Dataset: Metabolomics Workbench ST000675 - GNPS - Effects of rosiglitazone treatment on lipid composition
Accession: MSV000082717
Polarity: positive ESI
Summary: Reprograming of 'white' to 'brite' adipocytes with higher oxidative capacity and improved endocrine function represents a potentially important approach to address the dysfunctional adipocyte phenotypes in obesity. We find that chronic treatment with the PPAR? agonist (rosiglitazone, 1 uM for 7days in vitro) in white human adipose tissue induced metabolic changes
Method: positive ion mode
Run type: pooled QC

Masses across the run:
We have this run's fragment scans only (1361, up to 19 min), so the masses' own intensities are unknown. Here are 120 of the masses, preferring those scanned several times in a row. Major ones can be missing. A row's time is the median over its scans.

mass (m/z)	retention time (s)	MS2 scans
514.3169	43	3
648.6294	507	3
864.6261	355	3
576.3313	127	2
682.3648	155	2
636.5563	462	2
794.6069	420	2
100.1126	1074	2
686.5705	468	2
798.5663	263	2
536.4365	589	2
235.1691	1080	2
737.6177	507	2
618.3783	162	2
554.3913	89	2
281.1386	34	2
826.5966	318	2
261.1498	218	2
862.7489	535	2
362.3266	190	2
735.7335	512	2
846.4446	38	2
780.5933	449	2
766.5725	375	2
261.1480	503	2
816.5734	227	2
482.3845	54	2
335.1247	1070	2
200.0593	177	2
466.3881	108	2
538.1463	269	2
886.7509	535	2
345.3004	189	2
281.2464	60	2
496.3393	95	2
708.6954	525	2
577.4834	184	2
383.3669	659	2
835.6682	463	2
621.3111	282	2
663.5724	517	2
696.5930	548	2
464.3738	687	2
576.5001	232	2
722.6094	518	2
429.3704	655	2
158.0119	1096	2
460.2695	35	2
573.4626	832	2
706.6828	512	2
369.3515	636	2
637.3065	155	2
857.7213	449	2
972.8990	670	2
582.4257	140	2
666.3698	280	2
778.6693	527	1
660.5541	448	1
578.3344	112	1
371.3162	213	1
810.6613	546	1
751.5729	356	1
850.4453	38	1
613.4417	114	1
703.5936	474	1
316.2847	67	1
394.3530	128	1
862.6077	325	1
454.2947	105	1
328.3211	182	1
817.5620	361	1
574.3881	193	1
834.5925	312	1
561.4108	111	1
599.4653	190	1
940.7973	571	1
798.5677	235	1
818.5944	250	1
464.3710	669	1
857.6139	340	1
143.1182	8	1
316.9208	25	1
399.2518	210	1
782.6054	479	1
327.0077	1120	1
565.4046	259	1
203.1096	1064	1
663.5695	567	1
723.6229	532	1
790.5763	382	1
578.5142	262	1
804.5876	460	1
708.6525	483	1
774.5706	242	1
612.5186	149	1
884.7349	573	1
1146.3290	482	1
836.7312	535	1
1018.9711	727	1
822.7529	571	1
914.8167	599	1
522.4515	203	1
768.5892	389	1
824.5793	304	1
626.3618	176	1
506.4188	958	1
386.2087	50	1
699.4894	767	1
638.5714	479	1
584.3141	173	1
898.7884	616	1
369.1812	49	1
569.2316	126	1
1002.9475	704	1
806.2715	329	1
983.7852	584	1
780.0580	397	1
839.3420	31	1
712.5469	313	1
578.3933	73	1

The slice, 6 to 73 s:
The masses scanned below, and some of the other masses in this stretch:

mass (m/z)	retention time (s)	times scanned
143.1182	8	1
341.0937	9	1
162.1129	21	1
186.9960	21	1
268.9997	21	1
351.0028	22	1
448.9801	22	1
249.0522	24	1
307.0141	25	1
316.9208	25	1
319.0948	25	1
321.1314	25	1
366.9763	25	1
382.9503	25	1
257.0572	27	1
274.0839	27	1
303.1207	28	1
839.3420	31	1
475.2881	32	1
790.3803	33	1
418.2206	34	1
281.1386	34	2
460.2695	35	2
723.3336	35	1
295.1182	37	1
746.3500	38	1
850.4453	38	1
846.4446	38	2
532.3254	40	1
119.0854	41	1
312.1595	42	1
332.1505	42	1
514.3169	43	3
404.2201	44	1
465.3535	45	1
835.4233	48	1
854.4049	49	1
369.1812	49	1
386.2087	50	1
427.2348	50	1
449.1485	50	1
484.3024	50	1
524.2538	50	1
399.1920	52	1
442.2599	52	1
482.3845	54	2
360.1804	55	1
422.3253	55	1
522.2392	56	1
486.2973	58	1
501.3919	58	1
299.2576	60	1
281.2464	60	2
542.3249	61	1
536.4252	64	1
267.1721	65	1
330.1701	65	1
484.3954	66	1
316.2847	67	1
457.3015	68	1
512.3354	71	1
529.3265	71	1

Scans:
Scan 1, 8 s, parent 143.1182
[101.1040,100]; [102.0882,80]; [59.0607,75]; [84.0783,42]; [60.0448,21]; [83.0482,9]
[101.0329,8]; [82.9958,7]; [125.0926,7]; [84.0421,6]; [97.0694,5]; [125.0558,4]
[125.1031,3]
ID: Tentative composition C7H15N2O+. This spectrum alone may not be enough to confirm it.

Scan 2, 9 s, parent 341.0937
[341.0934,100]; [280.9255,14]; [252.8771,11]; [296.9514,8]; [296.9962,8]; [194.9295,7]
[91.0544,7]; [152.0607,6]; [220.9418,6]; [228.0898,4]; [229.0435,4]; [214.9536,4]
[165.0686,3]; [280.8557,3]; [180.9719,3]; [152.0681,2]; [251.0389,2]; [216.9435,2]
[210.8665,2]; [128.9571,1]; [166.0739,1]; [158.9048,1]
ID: Tentative composition C19H18O4P+.

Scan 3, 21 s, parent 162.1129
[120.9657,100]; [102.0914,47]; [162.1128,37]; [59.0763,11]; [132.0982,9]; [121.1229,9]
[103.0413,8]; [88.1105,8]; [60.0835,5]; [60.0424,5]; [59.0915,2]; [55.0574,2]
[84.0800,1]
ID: Composition C7H16NO3+; not identified further.

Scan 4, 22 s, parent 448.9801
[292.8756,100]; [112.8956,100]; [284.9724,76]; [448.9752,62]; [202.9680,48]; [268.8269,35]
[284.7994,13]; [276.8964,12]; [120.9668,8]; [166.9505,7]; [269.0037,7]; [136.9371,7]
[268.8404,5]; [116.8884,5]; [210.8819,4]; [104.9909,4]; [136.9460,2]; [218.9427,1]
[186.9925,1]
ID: Likely inorganic or metal-containing ion.

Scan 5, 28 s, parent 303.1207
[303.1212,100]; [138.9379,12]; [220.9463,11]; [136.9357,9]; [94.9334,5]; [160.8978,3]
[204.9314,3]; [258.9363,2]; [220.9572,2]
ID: Composition C15H20NaO5+; not identified further. Another ion of the same compound would help confirm this.

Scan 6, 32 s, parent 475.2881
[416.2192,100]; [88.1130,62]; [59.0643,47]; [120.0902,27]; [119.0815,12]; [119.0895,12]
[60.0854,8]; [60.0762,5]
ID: By mass alone: 119.0815 C4H11N2O2+, 88.1130 C5H14N+. Formula: undetermined. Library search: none.

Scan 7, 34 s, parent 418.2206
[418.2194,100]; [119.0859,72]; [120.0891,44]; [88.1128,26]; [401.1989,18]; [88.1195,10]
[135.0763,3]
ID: By mass alone: 119.0859 C9H11+, 88.1128 C5H14N+. Formula: undetermined. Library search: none.

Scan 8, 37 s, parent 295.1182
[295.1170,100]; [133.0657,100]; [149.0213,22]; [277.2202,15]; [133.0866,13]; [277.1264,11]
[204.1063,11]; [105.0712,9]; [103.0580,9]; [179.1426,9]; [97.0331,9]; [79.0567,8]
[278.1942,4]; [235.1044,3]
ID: Composition C15H19O6+; not identified further. This scan alone may not settle the call.
Assigned peaks:
- 105.0712 = C8H9+
- 133.0657 = C9H9O+
- 133.0866 = C6H13O3+
- 179.1426 = C12H19O+
- 295.1170 = precursor

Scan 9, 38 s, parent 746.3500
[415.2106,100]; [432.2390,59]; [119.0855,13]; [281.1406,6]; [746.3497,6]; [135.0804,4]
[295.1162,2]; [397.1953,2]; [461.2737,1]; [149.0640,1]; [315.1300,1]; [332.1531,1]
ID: By mass alone: 119.0855 C9H11+. Formula candidates: C43H56NO6S2+, score 0.17. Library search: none.

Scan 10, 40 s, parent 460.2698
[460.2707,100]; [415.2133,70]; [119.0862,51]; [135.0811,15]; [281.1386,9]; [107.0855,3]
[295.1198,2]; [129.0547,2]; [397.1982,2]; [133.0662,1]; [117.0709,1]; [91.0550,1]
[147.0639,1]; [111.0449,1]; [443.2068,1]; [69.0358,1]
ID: Tentative composition C26H38NO6+.
Assigned peaks:
- 119.0862 = C9H11+
- 135.0811 = C9H11O+
- 281.1386 = C15H21O5+
- 415.2133 = C24H31O6+
- 460.2707 = precursor

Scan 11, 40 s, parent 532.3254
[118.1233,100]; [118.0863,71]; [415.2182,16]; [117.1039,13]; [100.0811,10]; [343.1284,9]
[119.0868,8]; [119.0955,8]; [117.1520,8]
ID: By mass alone: 118.1233 C6H16NO+, 118.0863 C5H12NO2+. Formula candidates: C30H46NO7+, score 0.21. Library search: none.

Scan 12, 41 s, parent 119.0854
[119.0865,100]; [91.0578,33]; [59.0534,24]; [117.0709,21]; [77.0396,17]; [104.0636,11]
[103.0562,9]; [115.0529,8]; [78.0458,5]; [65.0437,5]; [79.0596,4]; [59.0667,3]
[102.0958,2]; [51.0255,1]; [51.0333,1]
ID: Tentative composition C9H11+. This spectrum alone may not be enough to confirm it.

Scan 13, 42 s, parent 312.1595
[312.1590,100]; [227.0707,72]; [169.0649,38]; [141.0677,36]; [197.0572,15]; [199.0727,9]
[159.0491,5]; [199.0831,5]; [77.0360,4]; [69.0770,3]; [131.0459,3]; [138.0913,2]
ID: Composition C19H22NO3+; not identified further. Likely class: Benzodioxoles. This scan alone may not settle the call.
Assigned peaks:
- 169.0649 = C12H9O+
- 227.0707 = C14H11O3+
- 312.1590 = precursor

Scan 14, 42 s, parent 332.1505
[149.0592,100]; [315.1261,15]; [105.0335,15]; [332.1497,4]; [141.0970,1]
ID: [M+NH4]+ of C18H18O5, probably Diethylene glycol dibenzoate, O=C(OCCOCCOC(=O)c1ccccc1)c1ccccc1. Likely class: Benzene and substituted derivatives.
Ranked candidates for C18H18O5 [M+NH4]+:
- 0.87 Diethylene glycol dibenzoate, O=C(OCCOCCOC(=O)c1ccccc1)c1ccccc1
- 0.13 none of these
Assigned peaks:
- 105.0335 = C7H5O+ benzoyl
- 149.0592 = C9H9O2+ (*CCOC(=O)c1ccccc1)
- 332.1497 = precursor

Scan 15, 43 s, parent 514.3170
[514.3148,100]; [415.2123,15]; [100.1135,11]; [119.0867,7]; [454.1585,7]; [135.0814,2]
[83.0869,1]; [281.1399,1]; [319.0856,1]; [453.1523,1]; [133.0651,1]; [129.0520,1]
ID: By mass alone: 135.0814 C9H11O+, 119.0867 C9H11+, 100.1135 C6H14N+, 83.0869 C6H11+. Formula candidates: C30H44NO6+, score 0.45. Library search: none.

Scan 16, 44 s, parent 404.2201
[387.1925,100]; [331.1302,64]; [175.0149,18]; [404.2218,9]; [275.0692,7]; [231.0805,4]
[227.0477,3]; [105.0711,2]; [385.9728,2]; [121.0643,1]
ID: Likely metal adduct ion.

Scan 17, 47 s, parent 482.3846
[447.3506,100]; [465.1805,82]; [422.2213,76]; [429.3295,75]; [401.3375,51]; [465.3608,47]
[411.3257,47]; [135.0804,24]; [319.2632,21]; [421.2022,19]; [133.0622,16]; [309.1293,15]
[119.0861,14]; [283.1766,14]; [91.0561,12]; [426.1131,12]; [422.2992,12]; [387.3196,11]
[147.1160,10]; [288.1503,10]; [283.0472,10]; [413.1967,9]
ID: Tentative composition C28H52NO5+. This scan alone may not settle the call.

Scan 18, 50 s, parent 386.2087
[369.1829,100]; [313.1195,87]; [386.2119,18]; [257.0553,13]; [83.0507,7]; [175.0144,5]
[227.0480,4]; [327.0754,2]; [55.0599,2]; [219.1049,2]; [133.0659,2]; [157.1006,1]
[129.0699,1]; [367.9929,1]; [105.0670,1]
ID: Tentative composition C19H33NO5P+.
Assigned peaks:
- 313.1195 = C15H22O5P+
- 369.1829 = C19H30O5P+
- 386.2119 = precursor

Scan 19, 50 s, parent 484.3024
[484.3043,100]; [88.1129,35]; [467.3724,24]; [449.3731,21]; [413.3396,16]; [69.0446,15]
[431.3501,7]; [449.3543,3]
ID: By mass alone: 88.1129 C5H14N+, 69.0446 C3H5N2+. Formula: undetermined. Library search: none.

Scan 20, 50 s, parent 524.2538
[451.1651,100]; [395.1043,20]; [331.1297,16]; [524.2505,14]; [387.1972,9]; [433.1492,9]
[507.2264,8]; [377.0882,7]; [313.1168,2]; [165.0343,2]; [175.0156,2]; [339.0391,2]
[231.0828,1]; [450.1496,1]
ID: Formula: undetermined. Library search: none.

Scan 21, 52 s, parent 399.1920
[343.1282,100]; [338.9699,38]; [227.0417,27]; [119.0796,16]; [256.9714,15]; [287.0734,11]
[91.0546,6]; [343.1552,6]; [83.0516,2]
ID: Mass differences fit C4H8 to 343.1282. By mass alone: 91.0546 C7H7+. Formula: undetermined. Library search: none.

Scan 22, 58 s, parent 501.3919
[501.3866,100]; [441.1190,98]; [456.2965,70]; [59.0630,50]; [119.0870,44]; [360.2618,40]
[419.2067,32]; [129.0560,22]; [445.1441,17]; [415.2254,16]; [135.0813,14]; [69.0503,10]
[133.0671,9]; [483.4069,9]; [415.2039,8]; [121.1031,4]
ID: By mass alone: 135.0813 C9H11O+, 119.0870 C9H11+. Formula: undetermined. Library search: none.

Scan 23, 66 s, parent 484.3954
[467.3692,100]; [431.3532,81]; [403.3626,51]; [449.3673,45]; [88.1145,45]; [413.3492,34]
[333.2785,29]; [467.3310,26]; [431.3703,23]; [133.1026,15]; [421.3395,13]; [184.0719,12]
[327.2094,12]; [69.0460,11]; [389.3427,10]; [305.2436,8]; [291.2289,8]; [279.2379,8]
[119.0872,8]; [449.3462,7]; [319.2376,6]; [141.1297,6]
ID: Mass differences fit NH3 to 467.3692. By mass alone: 133.1026 C10H13+, 69.0460 C3H5N2+. Formula candidates: C24H50N7O3+, score 0.09. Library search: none.

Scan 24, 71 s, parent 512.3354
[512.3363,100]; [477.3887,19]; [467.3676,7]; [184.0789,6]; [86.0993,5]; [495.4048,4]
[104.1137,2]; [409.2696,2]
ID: Tentative composition C24H51NO8P+.

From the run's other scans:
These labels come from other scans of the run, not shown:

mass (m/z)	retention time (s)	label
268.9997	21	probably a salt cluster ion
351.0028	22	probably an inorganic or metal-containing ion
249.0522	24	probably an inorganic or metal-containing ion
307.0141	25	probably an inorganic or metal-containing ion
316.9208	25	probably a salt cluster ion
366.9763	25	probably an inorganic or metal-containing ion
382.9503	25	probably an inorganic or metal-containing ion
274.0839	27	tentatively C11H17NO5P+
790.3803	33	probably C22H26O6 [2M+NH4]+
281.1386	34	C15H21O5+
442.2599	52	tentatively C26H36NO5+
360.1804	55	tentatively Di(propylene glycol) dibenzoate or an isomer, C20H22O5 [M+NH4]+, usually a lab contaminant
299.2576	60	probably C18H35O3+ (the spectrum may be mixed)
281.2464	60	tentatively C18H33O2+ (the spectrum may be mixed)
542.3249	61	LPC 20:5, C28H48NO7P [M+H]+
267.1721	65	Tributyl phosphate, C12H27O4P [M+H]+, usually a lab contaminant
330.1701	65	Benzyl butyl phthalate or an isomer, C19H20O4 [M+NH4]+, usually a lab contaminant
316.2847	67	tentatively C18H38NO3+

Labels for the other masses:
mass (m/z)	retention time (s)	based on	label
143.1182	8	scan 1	tentatively C7H15N2O+
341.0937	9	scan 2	tentatively C19H18O4P+
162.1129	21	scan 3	probably C7H16NO3+
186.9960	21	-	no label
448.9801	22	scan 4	probably an inorganic or metal-containing ion
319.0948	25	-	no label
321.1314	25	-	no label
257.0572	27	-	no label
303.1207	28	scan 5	probably C15H20NaO5+
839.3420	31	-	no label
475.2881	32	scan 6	no label
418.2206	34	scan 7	no label
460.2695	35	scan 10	tentatively C26H38NO6+
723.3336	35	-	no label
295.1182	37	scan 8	probably C15H19O6+
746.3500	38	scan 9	no label
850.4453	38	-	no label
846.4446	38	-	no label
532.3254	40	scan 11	no label
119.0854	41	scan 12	tentatively C9H11+
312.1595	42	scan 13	probably C19H22NO3+
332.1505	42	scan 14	likely Diethylene glycol dibenzoate, C18H18O5 [M+NH4]+, usually a lab contaminant
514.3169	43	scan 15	no label
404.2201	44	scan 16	probably a metal adduct ion
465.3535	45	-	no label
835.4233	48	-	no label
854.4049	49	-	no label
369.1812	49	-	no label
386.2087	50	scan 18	tentatively C19H33NO5P+
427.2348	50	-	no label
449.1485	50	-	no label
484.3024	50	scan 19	no label
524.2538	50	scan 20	no label
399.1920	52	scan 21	no label
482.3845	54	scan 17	tentatively C28H52NO5+
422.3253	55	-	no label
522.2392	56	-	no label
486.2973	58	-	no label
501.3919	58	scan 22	no label
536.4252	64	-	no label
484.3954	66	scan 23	no label
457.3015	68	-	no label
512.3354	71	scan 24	tentatively C24H51NO8P+
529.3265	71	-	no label